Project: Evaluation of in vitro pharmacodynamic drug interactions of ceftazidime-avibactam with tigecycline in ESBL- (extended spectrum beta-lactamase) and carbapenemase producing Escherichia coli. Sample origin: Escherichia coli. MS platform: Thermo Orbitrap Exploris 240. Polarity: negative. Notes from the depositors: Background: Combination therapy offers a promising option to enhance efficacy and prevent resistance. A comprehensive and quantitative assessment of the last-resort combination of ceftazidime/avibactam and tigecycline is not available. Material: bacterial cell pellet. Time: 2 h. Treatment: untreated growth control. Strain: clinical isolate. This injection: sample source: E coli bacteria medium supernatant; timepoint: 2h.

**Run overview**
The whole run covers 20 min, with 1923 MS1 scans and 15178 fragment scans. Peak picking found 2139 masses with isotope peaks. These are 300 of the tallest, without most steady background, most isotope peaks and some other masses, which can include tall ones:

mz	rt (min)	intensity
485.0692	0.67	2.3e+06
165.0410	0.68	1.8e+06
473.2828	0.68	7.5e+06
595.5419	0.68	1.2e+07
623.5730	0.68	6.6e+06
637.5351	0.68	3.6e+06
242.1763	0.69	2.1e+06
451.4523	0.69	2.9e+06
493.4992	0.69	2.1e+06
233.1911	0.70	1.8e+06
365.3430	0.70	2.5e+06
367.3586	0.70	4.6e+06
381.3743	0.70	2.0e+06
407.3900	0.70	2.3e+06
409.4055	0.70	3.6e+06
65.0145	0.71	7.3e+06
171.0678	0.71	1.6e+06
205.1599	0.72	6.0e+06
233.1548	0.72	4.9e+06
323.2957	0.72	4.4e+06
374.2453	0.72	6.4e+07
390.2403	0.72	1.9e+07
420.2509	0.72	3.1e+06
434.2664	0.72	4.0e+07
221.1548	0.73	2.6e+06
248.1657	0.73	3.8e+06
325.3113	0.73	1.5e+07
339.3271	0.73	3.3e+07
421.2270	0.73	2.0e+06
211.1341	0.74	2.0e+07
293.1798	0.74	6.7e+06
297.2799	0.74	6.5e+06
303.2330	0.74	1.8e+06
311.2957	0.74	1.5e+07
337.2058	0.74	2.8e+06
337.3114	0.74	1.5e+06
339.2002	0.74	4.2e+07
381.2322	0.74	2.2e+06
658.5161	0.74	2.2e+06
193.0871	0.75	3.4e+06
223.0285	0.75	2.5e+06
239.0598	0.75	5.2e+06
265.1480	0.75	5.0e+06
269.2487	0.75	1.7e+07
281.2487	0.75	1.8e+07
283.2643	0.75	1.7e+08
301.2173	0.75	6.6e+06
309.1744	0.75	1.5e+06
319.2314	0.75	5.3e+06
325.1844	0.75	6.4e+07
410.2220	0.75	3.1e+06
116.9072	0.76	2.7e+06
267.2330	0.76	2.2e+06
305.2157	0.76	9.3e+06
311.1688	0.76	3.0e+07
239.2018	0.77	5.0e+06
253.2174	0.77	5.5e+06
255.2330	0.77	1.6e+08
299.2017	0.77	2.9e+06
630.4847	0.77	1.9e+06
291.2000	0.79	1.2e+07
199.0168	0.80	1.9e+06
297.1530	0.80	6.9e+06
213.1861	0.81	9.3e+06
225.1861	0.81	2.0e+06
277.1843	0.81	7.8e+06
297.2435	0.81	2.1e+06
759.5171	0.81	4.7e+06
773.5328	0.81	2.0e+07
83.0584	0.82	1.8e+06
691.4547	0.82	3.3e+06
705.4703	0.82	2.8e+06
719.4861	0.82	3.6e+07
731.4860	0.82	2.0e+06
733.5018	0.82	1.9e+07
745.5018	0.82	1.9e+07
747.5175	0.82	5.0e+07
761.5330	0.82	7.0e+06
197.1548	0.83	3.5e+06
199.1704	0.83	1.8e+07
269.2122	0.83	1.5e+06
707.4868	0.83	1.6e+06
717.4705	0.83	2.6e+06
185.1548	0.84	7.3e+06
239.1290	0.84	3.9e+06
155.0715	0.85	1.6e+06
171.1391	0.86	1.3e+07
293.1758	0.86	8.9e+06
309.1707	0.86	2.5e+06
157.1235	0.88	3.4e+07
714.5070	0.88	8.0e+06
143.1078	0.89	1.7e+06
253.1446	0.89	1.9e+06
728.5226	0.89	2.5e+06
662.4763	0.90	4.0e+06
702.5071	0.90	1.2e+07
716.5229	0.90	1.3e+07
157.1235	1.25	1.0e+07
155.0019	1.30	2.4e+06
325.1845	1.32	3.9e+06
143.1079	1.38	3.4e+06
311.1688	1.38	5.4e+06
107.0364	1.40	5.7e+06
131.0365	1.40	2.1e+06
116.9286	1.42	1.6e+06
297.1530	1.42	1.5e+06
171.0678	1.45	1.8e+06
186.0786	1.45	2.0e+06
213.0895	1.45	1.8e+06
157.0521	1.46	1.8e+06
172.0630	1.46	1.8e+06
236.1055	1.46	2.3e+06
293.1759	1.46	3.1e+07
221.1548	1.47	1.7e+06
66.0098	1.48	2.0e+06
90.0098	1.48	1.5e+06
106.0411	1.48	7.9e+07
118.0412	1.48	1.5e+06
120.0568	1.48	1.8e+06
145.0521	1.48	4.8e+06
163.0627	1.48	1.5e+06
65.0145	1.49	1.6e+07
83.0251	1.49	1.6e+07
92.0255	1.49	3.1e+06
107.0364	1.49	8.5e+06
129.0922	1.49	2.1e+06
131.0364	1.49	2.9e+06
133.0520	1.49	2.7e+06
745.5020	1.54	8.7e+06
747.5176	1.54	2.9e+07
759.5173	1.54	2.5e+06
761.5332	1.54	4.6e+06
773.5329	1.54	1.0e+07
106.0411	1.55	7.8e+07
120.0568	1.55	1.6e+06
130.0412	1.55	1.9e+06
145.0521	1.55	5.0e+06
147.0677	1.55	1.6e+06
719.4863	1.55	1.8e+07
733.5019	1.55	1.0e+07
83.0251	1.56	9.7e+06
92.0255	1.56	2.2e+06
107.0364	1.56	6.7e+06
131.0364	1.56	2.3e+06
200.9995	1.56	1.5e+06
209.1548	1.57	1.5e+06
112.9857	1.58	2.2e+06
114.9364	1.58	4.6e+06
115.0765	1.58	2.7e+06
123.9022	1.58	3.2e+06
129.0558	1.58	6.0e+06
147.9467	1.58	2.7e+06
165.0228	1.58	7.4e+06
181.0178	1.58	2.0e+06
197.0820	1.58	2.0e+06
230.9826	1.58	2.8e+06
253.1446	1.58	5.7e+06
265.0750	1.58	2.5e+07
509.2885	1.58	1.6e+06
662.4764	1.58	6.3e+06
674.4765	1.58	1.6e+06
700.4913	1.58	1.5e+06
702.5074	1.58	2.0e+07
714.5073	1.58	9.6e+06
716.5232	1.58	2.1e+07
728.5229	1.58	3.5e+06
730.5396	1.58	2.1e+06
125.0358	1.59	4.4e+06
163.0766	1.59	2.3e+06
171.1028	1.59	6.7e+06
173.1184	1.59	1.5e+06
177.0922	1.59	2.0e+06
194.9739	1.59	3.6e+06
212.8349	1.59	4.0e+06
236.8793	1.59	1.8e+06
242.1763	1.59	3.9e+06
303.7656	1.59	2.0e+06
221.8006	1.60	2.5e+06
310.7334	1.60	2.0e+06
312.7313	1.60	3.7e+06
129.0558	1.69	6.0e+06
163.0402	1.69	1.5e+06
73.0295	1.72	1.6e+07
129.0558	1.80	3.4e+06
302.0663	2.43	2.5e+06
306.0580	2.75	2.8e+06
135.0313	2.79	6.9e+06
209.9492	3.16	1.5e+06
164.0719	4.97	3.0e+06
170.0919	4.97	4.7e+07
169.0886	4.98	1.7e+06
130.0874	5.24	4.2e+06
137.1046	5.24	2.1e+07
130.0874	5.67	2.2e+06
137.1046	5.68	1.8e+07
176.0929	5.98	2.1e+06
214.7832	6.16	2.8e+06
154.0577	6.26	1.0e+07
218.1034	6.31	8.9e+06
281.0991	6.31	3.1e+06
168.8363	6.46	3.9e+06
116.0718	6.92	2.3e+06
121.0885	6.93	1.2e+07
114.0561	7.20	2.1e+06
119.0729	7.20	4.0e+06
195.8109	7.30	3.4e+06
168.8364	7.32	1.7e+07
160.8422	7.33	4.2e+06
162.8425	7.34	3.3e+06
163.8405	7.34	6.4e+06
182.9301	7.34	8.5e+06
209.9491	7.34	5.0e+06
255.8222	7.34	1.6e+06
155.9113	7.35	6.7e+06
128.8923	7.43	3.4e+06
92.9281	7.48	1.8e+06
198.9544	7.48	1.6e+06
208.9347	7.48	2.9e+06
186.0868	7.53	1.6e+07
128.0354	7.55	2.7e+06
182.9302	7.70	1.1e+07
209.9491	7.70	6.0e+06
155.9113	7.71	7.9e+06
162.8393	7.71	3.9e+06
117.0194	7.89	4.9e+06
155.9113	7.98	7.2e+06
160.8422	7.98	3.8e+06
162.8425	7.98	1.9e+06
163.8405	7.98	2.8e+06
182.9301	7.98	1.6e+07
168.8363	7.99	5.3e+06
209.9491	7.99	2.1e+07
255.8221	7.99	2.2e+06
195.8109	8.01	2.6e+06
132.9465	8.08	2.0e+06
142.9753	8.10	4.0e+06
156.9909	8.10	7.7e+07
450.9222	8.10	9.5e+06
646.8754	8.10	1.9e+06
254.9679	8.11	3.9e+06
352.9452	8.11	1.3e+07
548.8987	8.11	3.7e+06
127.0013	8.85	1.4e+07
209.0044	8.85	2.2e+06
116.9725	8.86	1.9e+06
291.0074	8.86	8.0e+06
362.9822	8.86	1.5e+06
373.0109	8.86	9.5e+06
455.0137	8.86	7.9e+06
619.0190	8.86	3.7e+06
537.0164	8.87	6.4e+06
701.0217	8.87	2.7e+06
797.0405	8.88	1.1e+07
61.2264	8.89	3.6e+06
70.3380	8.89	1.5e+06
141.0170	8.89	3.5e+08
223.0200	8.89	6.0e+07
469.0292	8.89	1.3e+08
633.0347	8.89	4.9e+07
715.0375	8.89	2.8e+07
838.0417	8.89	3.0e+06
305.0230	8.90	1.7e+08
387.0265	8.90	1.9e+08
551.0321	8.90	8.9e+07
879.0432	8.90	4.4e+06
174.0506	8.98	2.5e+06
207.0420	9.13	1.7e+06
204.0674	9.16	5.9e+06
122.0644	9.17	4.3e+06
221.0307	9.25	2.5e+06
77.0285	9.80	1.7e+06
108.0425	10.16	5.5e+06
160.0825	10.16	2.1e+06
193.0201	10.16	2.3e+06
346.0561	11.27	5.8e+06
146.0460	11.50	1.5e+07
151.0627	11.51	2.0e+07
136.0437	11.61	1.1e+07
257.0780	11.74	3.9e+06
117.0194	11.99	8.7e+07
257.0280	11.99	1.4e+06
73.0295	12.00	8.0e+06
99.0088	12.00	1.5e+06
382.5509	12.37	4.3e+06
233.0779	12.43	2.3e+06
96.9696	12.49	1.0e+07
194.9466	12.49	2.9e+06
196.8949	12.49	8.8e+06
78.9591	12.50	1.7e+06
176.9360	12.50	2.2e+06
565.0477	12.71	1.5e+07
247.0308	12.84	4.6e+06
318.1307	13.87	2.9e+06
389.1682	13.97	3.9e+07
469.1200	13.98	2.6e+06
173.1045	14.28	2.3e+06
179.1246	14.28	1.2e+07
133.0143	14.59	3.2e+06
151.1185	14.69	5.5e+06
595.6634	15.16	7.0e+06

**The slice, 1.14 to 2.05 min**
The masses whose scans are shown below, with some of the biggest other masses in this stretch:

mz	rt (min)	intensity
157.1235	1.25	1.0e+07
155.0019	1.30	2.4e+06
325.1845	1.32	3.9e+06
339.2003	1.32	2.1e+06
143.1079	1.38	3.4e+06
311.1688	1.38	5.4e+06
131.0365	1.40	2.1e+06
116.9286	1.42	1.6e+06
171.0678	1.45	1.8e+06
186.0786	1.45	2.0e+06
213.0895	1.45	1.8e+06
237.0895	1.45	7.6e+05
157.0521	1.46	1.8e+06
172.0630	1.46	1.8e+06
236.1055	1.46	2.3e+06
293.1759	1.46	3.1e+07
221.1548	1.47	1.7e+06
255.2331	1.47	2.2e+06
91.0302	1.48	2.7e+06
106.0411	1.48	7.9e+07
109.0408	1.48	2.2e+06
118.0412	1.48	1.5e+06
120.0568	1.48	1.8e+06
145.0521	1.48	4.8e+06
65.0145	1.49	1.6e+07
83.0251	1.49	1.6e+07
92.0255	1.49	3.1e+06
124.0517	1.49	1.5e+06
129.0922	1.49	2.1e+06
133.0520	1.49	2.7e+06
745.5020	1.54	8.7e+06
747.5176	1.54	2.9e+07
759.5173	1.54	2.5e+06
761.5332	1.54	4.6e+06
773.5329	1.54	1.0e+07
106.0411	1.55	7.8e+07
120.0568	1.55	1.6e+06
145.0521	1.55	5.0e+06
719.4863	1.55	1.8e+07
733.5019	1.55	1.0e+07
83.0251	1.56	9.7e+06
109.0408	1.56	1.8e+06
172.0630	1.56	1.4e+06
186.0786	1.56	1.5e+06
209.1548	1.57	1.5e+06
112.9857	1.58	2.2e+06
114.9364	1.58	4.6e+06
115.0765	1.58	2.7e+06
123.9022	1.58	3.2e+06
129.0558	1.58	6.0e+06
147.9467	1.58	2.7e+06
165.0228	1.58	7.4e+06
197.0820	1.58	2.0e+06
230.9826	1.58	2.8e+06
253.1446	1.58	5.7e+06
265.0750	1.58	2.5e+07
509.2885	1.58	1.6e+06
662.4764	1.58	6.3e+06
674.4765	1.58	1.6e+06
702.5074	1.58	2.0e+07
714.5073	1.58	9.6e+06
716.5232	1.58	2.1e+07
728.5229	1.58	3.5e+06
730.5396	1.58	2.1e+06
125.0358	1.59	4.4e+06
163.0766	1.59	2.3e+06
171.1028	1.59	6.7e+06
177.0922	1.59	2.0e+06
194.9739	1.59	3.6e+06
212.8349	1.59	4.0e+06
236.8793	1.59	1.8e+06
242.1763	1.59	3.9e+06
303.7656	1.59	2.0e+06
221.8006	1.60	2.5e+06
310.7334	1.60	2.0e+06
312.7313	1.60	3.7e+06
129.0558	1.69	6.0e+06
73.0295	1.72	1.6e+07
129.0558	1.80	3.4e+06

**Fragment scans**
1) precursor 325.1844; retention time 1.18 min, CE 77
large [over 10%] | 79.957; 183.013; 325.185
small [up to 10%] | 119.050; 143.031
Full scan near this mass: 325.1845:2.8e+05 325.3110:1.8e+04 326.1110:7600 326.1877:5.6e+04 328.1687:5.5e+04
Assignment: Ion C18H29O3S-, likely [M-H]- of C18H30O3S; structure open. Class: Benzene and substituted derivatives.
Peak formulas, by exact mass: 119.050 C8H7O-; 183.013 C8H7O3S-; 325.185 C18H29O3S- (precursor)
Candidates for C18H30O3S [M-H]-, with the chance of each: 4-dodecan-3-ylbenzenesulfonic acid, CCCCCCCCCC(CC)c1ccc(S(=O)(=O)O)cc1 0.14; 2-dodecan-3-ylbenzenesulfonic acid, CCCCCCCCCC(CC)c1ccccc1S(=O)(=O)O 0.05; 4-dodecan-2-ylbenzenesulfonic acid, CCCCCCCCCCC(C)c1ccc(S(=O)(=O)O)cc1 0.05; other 0.76

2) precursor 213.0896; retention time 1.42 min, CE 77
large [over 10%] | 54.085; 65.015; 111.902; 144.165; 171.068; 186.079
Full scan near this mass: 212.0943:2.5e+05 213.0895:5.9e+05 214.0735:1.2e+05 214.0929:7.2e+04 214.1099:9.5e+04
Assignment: Ion C10H9N6-, likely [M-H]- of C10H10N6; structure open.
Peak formulas, by exact mass: 65.015 C3HN2-; 171.068 C9H7N4- loss of CH2N2; 186.079 C9H8N5- loss of HCN
Candidates for C10H10N6 [M-H]-, with the chance of each: Cc1ccc2nc(N)nc-2c2[nH]c(N)nc12 0.08; parazoanthoxanthin A, Cc1c2nc(N)nc-2ccc2[nH]c(N)nc12 0.07; other 0.85

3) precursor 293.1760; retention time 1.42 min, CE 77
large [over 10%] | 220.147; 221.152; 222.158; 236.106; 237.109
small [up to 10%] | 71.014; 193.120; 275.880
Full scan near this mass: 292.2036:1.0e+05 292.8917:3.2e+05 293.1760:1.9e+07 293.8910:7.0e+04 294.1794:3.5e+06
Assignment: Ion C17H25O4-, likely [M-H]- of C17H26O4; structure open. Some main peaks are unassigned, so the spectrum may be mixed.

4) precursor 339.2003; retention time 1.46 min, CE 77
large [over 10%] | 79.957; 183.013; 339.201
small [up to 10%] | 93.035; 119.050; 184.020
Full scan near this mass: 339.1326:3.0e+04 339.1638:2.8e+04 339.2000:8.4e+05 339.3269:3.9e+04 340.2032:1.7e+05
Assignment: Reads as calcium adduct ion (CaC13H35N2O3S-).

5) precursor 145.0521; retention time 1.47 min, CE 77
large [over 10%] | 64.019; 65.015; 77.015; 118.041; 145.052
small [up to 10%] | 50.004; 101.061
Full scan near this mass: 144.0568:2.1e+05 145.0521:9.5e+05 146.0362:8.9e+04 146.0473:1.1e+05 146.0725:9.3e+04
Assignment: Ion formula C7H5N4-; adduct and structure open. A better scan would help confirm this.
Peak formulas, by exact mass: 50.004 C3N- loss of C4H5N3; 64.019 C4H2N- loss of C3H3N3; 65.015 C3HN2- loss of C4H4N2; 77.015 C4HN2- loss of C3H4N2; 118.041 C6H4N3- loss of HCN; 145.052 C7H5N4- (precursor)

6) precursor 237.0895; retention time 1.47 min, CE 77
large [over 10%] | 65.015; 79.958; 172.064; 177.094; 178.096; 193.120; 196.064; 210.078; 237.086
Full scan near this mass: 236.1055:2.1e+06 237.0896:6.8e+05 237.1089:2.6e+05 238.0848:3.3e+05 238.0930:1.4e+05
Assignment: Ion formula C10H18ClO4-; adduct and structure open. This ion alone may not settle the call. Some main peaks are unassigned, so the spectrum may be mixed.

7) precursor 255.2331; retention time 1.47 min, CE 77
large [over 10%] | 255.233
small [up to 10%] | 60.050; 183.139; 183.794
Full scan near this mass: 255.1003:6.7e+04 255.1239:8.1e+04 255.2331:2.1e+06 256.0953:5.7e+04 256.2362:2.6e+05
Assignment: Ion formula C16H31O2-; adduct and structure open. May be an in-source fragment.

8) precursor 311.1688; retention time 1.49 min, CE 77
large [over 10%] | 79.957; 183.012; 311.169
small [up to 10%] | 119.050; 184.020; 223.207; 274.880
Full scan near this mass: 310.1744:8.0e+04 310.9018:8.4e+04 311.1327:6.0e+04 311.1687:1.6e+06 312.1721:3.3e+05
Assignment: Ion C17H27O3S-, likely [M-H]- of C17H28O3S; structure open. Class: Benzene and substituted derivatives.
Peak formulas, by exact mass: 119.050 C8H7O-; 183.012 C8H7O3S-; 184.020 C8H8O3S-•; 223.207 C15H27O- loss of C2O2S; 311.169 C17H27O3S- (precursor)
Candidates for C17H28O3S [M-H]-, with the chance of each: 4-undecan-3-ylbenzenesulfonic acid, CCCCCCCCC(CC)c1ccc(S(=O)(=O)O)cc1 0.14; 4-undecan-2-ylbenzenesulfonic acid, CCCCCCCCCC(C)c1ccc(S(=O)(=O)O)cc1 0.08; other 0.78

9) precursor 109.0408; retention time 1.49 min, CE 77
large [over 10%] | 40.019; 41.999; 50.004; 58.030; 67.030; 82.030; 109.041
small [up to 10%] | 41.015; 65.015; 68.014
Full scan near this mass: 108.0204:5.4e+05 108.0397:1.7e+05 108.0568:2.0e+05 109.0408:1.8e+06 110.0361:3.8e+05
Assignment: Ion C5H5N2O-, likely [M-H]- of C5H6N2O; structure open.
Peak formulas, by exact mass: 40.019 C2H2N- loss of C3H3NO; 41.999 CNO- loss of C4H5N; 50.004 C3N- loss of C2H5NO; 65.015 C3HN2- loss of C2H4O; 67.030 C3H3N2- loss of C2H2O; 68.014 C3H2NO- loss of C2H3N; 82.030 C4H4NO- loss of HCN; 109.041 C5H5N2O- (precursor)
Candidates for C5H6N2O [M-H]-, with the chance of each: N-[(Z)-2-cyanoethenyl]acetamide, CC(=O)NC=CC#N 0.31; N-(1-cyanoethenyl)acetamide, C=C(C#N)NC(C)=O 0.08; other 0.61

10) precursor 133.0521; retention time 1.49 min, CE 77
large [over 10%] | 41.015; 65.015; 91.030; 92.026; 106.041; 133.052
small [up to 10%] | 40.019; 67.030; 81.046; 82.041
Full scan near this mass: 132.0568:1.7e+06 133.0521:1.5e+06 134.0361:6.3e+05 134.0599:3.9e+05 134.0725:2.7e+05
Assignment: Ion formula C6H5N4-; adduct and structure open.
Peak formulas, by exact mass: 40.019 C2H2N- loss of C4H3N3; 65.015 C3HN2- loss of C3H4N2; 67.030 C3H3N2- loss of C3H2N2; 91.030 C5H3N2- loss of CH2N2; 92.026 C4H2N3- loss of C2H3N; 106.041 C5H4N3- loss of HCN; 133.052 C6H5N4- (precursor)

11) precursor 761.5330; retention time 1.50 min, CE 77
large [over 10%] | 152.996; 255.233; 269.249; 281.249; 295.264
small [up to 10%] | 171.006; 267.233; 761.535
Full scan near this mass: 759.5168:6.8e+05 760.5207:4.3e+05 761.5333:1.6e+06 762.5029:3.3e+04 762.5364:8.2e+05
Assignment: phosphatidylglycerol (or its isomer BMP); PG 35:1; C41H79O10P; [M-H]-.
Peak formulas, by exact mass: 152.996 C3H6O5P-; 171.006 C3H8O6P-; 255.233 C16H31O2-; 267.233 C17H31O2-; 269.249 C17H33O2-; 281.249 C18H33O2-; 295.264 C19H35O2-; 761.535 C41H78O10P- (precursor)

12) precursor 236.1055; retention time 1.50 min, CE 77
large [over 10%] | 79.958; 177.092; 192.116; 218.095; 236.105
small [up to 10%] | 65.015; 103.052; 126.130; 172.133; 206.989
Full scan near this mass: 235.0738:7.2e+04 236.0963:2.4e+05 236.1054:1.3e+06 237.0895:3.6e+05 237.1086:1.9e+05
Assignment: Appears at about the same time as scan 3, whose fragments include this mass, so it may be a piece formed before the scan. From this scan alone: Precursor loses H2O to 218.095, CO2 to 192.116.

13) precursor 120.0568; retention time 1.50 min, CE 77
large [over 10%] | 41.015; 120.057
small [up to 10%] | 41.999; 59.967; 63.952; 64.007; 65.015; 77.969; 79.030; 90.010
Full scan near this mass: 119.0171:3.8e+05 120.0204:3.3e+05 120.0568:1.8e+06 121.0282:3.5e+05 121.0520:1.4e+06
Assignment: Ion formula C6H6N3-; adduct and structure open.
Peak formulas, by exact mass: 64.007 C3N2-•; 65.015 C3HN2- loss of C3H5N; 79.030 C4H3N2- loss of C2H3N; 90.010 C4N3- loss of C2H6; 120.057 C6H6N3- (precursor)

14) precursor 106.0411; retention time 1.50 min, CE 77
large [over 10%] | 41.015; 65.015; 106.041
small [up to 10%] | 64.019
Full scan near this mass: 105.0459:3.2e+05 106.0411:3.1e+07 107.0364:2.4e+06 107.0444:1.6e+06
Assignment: Ion C5H4N3-, likely [M-H]- of C5H5N3; structure open.
Peak formulas, by exact mass: 64.019 C4H2N- loss of CH2N2; 65.015 C3HN2- loss of C2H3N; 106.041 C5H4N3- (precursor)
Candidates for C5H5N3 [M-H]-, with the chance of each: 5-ethynyl-1H-imidazol-2-amine, C#Cc1cnc(N)[nH]1 0.06; CC(CC#N)=NC#N (in silico) 0.04; other 0.90

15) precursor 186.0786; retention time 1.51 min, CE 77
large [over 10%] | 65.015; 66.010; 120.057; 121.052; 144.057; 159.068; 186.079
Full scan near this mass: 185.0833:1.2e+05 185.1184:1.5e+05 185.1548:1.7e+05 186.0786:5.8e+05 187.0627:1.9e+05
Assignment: Elutes with scan 2, which has this ion among its fragments, so it may be a piece formed before the scan. Going by this scan only: Ion formula C9H8N5-; adduct and structure open.
Peak formulas, by exact mass: 65.015 C3HN2-; 120.057 C6H6N3- loss of C3H2N2; 121.052 C5H5N4- loss of C4H3N; 144.057 C8H6N3- loss of CH2N2; 159.068 C8H7N4- loss of HCN; 186.079 C9H8N5- (precursor)

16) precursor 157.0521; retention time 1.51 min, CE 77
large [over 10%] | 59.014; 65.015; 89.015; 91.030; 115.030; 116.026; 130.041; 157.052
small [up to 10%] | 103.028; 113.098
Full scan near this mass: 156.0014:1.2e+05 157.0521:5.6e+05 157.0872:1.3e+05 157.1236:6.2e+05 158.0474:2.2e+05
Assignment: Ion C8H5N4-, likely [M-H]- of C8H6N4; structure open. The spectrum may be mixed.
Peak formulas, by exact mass: 65.015 C3HN2- loss of C5H4N2; 91.030 C5H3N2- loss of C3H2N2; 130.041 C7H4N3- loss of HCN; 157.052 C8H5N4- (precursor)

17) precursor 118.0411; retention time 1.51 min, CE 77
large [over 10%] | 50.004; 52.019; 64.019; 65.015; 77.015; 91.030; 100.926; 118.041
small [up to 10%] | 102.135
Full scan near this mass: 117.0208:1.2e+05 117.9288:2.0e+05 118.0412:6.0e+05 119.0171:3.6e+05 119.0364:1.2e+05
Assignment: Elutes with scan 5, which has this ion among its fragments, so it may be a piece broken off in the ion source. Without that clue: Ion formula C6H4N3-; adduct and structure open.
Peak formulas, by exact mass: 50.004 C3N- loss of C3H4N2; 52.019 C3H2N- loss of C3H2N2; 64.019 C4H2N- loss of C2H2N2; 65.015 C3HN2- loss of C3H3N; 77.015 C4HN2- loss of C2H3N; 91.030 C5H3N2- loss of HCN; 118.041 C6H4N3- (precursor)

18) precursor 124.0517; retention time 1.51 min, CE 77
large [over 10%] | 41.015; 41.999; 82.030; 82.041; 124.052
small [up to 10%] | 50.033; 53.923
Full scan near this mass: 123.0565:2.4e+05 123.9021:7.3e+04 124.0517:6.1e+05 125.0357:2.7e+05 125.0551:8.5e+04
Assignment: Ion formula C5H6N3O-; adduct and structure open.
Peak formulas, by exact mass: 41.999 CNO- loss of C4H6N2; 82.030 C4H4NO- loss of CH2N2; 82.041 C3H4N3- loss of C2H2O; 124.052 C5H6N3O- (precursor)

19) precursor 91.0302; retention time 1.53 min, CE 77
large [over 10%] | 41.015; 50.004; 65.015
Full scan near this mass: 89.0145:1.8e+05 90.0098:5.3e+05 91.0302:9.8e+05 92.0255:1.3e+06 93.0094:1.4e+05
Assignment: Best ion formula, uncertain: C5H3N2-.
Peak formulas, by exact mass: 50.004 C3N- loss of C2H3N; 65.015 C3HN2- loss of C2H2

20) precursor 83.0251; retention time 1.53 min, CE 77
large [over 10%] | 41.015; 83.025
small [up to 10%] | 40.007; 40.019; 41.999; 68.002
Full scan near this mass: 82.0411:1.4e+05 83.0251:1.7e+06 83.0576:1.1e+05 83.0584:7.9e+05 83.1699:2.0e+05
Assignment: Ion formula C3H3N2O-; adduct and structure open.
Peak formulas, by exact mass: 40.019 C2H2N- loss of HNCO; 41.999 CNO- loss of C2H3N; 68.002 C2N2O-•; 83.025 C3H3N2O- (precursor)

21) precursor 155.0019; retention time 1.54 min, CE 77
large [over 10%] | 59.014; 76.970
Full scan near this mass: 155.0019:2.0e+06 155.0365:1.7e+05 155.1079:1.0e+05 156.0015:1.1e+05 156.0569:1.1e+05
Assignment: Best ion formula, uncertain: C3H7O5S-.
Peak formulas, by exact mass: 59.014 C2H3O2- loss of CH4O3S; 76.970 CHO2S- loss of C2H6O3
Candidates, with the chance of each: LLQ, O=S(=O)(O)CC(O)CO as [M-H]- 0.06; methyl hydroxymethanesulfinate, COS(=O)CO as [M+HCOO]- 0.04; 1,2,3-trihydroxypropane-1-sulfinic acid, O=S(O)C(O)C(O)CO as [M-H]- 0.04; other 0.86

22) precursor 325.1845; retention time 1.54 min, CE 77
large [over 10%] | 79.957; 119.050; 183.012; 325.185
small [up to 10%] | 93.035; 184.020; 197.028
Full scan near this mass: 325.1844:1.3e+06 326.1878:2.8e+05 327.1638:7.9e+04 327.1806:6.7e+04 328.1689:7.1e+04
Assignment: Ion C18H29O3S-, likely [M-H]- of C18H30O3S; structure open.
Peak formulas, by exact mass: 93.035 C6H5O-; 119.050 C8H7O-; 183.012 C8H7O3S-; 184.020 C8H8O3S-•; 197.028 C9H9O3S-; 325.185 C18H29O3S- (precursor)
Candidates for C18H30O3S [M-H]-, with the chance of each: 4-dodecan-3-ylbenzenesulfonic acid, CCCCCCCCCC(CC)c1ccc(S(=O)(=O)O)cc1 0.14; 2-dodecan-3-ylbenzenesulfonic acid, CCCCCCCCCC(CC)c1ccccc1S(=O)(=O)O 0.05; 4-dodecan-2-ylbenzenesulfonic acid, CCCCCCCCCCC(C)c1ccc(S(=O)(=O)O)cc1 0.05; other 0.76

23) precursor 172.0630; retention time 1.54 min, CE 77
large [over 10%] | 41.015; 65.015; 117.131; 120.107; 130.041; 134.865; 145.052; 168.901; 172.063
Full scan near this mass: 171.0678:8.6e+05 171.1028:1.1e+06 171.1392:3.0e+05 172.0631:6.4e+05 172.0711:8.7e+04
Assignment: Ion formula C8H6N5-; adduct and structure open.
Peak formulas, by exact mass: 65.015 C3HN2-; 130.041 C7H4N3- loss of CH2N2; 145.052 C7H5N4- loss of HCN; 172.063 C8H6N5- (precursor)

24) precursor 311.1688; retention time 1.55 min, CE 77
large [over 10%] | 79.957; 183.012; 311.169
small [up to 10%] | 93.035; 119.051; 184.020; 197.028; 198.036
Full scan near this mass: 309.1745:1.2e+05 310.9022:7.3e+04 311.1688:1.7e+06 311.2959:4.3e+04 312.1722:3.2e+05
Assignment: Ion C17H27O3S-, likely [M-H]- of C17H28O3S; structure open. Class: Benzene and substituted derivatives.
Peak formulas, by exact mass: 93.035 C6H5O-; 119.051 C8H7O-; 183.012 C8H7O3S-; 184.020 C8H8O3S-•; 197.028 C9H9O3S-; 311.169 C17H27O3S- (precursor)
Candidates for C17H28O3S [M-H]-, with the chance of each: 4-undecan-3-ylbenzenesulfonic acid, CCCCCCCCC(CC)c1ccc(S(=O)(=O)O)cc1 0.14; 4-undecan-2-ylbenzenesulfonic acid, CCCCCCCCCC(C)c1ccc(S(=O)(=O)O)cc1 0.08; other 0.78

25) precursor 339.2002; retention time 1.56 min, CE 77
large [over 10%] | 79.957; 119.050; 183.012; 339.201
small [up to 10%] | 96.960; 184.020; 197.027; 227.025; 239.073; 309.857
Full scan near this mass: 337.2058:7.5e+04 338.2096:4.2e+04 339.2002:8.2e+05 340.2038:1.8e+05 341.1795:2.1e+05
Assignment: Reads as calcium adduct ion (CaC13H35N2O3S-).

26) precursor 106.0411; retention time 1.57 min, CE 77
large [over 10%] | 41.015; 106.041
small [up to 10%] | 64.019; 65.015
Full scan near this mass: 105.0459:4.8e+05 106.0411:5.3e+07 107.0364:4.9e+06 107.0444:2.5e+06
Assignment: Ion C5H4N3-, likely [M-H]- of C5H5N3; structure open.
Peak formulas, by exact mass: 64.019 C4H2N- loss of CH2N2; 65.015 C3HN2- loss of C2H3N; 106.041 C5H4N3- (precursor)
Candidates for C5H5N3 [M-H]-, with the chance of each: 5-ethynyl-1H-imidazol-2-amine, C#Cc1cnc(N)[nH]1 0.11; CC(CC#N)=NC#N (in silico) 0.04; other 0.85

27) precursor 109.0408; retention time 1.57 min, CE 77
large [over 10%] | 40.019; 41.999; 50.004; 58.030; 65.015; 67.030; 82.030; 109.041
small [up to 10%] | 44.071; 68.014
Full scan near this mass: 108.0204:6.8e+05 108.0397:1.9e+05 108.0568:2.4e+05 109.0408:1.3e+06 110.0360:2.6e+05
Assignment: Ion C5H5N2O-, likely [M-H]- of C5H6N2O; structure open.
Peak formulas, by exact mass: 40.019 C2H2N- loss of C3H3NO; 41.999 CNO- loss of C4H5N; 50.004 C3N- loss of C2H5NO; 65.015 C3HN2- loss of C2H4O; 67.030 C3H3N2- loss of C2H2O; 68.014 C3H2NO- loss of C2H3N; 82.030 C4H4NO- loss of HCN; 109.041 C5H5N2O- (precursor)
Candidates for C5H6N2O [M-H]-, with the chance of each: N-[(Z)-2-cyanoethenyl]acetamide, CC(=O)NC=CC#N 0.31; N-(1-cyanoethenyl)acetamide, C=C(C#N)NC(C)=O 0.08; other 0.61

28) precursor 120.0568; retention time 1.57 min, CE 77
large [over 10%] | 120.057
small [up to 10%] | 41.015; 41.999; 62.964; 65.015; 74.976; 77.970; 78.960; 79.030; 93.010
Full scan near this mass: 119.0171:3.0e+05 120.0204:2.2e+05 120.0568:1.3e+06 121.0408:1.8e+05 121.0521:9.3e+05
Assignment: Best ion formula, uncertain: C6H6N3-. A better scan would help confirm this.
Peak formulas, by exact mass: 65.015 C3HN2- loss of C3H5N; 79.030 C4H3N2- loss of C2H3N; 120.057 C6H6N3- (precursor)

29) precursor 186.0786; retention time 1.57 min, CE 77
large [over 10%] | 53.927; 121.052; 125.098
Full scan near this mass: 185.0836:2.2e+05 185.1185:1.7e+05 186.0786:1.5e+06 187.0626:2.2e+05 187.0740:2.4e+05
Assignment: Best ion formula, uncertain: C9H8N5-.

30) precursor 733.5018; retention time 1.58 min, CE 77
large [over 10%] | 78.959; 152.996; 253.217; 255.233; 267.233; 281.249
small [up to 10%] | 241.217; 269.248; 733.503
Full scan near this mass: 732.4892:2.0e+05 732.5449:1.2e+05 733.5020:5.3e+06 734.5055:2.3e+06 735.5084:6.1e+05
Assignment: Level 3: PG 16:0_17:1 | C39H75O10P | [M-H]-.
Peak formulas, by exact mass: 78.959 O3P-; 152.996 C3H6O5P-; 241.217 C15H29O2-; 253.217 C16H29O2-; 255.233 C16H31O2-; 267.233 C17H31O2-; 269.248 C17H33O2-; 281.249 C18H33O2-; 733.503 C39H74O10P- (precursor)

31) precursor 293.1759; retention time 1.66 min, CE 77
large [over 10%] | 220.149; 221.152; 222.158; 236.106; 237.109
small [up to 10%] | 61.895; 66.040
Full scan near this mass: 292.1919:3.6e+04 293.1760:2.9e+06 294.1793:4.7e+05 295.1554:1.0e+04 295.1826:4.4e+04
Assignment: Ion C17H25O4-, likely [M-H]- of C17H26O4; structure open. Some main peaks are unassigned, so the spectrum may be mixed.

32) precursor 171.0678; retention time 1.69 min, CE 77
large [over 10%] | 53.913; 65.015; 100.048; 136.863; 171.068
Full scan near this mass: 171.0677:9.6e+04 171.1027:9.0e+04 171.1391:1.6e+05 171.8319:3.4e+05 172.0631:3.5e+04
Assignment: This mass peaks at the same time as that of scan 2, whose fragments include this mass, so it may be a piece formed before the scan. Going by this scan only: Best ion formula, uncertain: C9H7N4-. The spectrum may be mixed.

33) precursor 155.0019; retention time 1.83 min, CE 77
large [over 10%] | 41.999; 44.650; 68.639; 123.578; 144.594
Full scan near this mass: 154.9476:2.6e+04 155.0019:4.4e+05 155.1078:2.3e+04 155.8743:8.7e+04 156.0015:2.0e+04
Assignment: Best ion formula, uncertain: C3H7O5S-. A better scan would help confirm this. Some main peaks are unassigned, so the spectrum may be mixed.

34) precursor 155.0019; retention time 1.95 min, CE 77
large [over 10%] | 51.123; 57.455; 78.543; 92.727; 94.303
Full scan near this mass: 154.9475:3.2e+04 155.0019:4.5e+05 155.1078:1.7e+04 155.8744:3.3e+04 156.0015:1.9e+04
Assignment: Best ion formula, uncertain: C3H7O5S-. A better scan would help confirm this. Some main peaks are unassigned, so the spectrum may be mixed.

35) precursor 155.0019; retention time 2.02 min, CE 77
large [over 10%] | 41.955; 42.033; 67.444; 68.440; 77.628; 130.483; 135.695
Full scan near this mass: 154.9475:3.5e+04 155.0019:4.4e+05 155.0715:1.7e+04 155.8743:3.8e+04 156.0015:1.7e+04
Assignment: Best ion formula, uncertain: C3H7O5S-. A better scan would help confirm this. Some main peaks are unassigned, so the spectrum may be mixed.

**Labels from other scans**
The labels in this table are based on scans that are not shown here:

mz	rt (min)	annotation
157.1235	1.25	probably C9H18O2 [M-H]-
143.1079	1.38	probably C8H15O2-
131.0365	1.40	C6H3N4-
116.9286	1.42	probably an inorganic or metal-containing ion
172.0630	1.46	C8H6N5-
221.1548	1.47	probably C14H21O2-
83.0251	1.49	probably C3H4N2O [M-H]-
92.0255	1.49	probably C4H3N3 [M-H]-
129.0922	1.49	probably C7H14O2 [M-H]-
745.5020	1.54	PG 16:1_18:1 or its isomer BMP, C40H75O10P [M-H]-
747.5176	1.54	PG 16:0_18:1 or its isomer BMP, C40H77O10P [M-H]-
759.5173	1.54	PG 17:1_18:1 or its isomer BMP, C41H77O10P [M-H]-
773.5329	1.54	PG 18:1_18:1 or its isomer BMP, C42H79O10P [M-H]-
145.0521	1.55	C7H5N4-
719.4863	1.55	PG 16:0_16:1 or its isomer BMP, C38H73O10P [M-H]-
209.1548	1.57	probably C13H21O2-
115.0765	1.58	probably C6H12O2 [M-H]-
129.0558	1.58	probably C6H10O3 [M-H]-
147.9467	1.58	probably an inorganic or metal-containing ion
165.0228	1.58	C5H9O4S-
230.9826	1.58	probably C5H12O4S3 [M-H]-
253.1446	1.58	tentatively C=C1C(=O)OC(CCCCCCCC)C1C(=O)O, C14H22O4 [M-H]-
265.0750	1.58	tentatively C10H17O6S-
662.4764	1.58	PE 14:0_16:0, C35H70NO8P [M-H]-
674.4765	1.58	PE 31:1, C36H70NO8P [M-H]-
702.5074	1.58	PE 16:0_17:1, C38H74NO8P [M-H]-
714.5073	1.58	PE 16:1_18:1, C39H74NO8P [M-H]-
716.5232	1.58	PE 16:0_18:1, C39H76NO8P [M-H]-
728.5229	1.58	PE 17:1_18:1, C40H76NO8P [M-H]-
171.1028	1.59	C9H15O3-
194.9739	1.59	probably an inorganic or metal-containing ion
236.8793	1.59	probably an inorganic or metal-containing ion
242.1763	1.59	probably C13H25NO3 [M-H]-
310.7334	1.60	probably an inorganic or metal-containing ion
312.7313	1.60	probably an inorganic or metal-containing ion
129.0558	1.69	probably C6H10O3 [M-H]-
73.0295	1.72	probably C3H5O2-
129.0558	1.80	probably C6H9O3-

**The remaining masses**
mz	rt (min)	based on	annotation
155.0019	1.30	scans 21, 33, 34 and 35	tentatively C3H7O5S-
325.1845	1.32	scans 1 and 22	probably C18H30O3S [M-H]-
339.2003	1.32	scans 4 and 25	probably a calcium adduct ion
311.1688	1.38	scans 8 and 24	probably C17H28O3S [M-H]-
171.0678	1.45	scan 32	tentatively C9H7N4- (the spectrum may be mixed)
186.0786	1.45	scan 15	C9H8N5-
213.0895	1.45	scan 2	probably C10H10N6 [M-H]-
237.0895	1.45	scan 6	probably C10H18ClO4- (the spectrum may be mixed)
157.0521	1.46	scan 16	probably C8H6N4 [M-H]- (the spectrum may be mixed)
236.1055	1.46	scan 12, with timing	probably an in-source fragment of the molecule that gives 293.1759 (C17H26O4)
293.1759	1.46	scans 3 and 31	probably C17H26O4 [M-H]- (the spectrum may be mixed)
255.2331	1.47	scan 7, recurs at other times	probably C16H31O2- (perhaps background, or a peak's tail)
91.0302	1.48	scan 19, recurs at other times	tentatively C5H3N2- (perhaps background, or a peak's tail)
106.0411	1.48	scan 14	probably C5H5N3 [M-H]-
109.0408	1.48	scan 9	probably C5H6N2O [M-H]-
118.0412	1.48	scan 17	C6H4N3-
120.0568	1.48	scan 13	C6H6N3-
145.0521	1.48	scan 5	probably C7H5N4-
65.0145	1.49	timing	probably an in-source fragment of the molecule that gives 106.0411 (C5H5N3)
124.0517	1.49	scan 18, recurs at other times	C5H6N3O- (perhaps background, or a peak's tail)
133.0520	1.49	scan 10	C6H5N4-
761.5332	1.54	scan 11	PG 35:1 or its isomer BMP, C41H79O10P [M-H]-
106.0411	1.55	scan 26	probably C5H5N3 [M-H]-
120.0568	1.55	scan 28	tentatively C6H6N3-
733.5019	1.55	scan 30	PG 16:0_17:1 or its isomer BMP, C39H75O10P [M-H]-
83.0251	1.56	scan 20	C3H3N2O-
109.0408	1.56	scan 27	probably C5H6N2O [M-H]-
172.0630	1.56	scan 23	C8H6N5-
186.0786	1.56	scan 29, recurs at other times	tentatively C9H8N5- (perhaps background, or a peak's tail)
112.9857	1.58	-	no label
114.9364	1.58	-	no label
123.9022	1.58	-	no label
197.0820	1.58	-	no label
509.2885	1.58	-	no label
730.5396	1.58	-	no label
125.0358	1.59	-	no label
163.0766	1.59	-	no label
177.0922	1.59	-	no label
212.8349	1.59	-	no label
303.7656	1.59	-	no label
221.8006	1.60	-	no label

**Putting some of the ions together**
- At 1.46 min, 2 masses probably come from one molecule, C17H26O4: 293.1759 [M-H]- and 236.1055 fragment.
- At 1.48 min, 2 masses probably come from one molecule, C5H5N3: 106.0411 [M-H]- and 65.0145 fragment.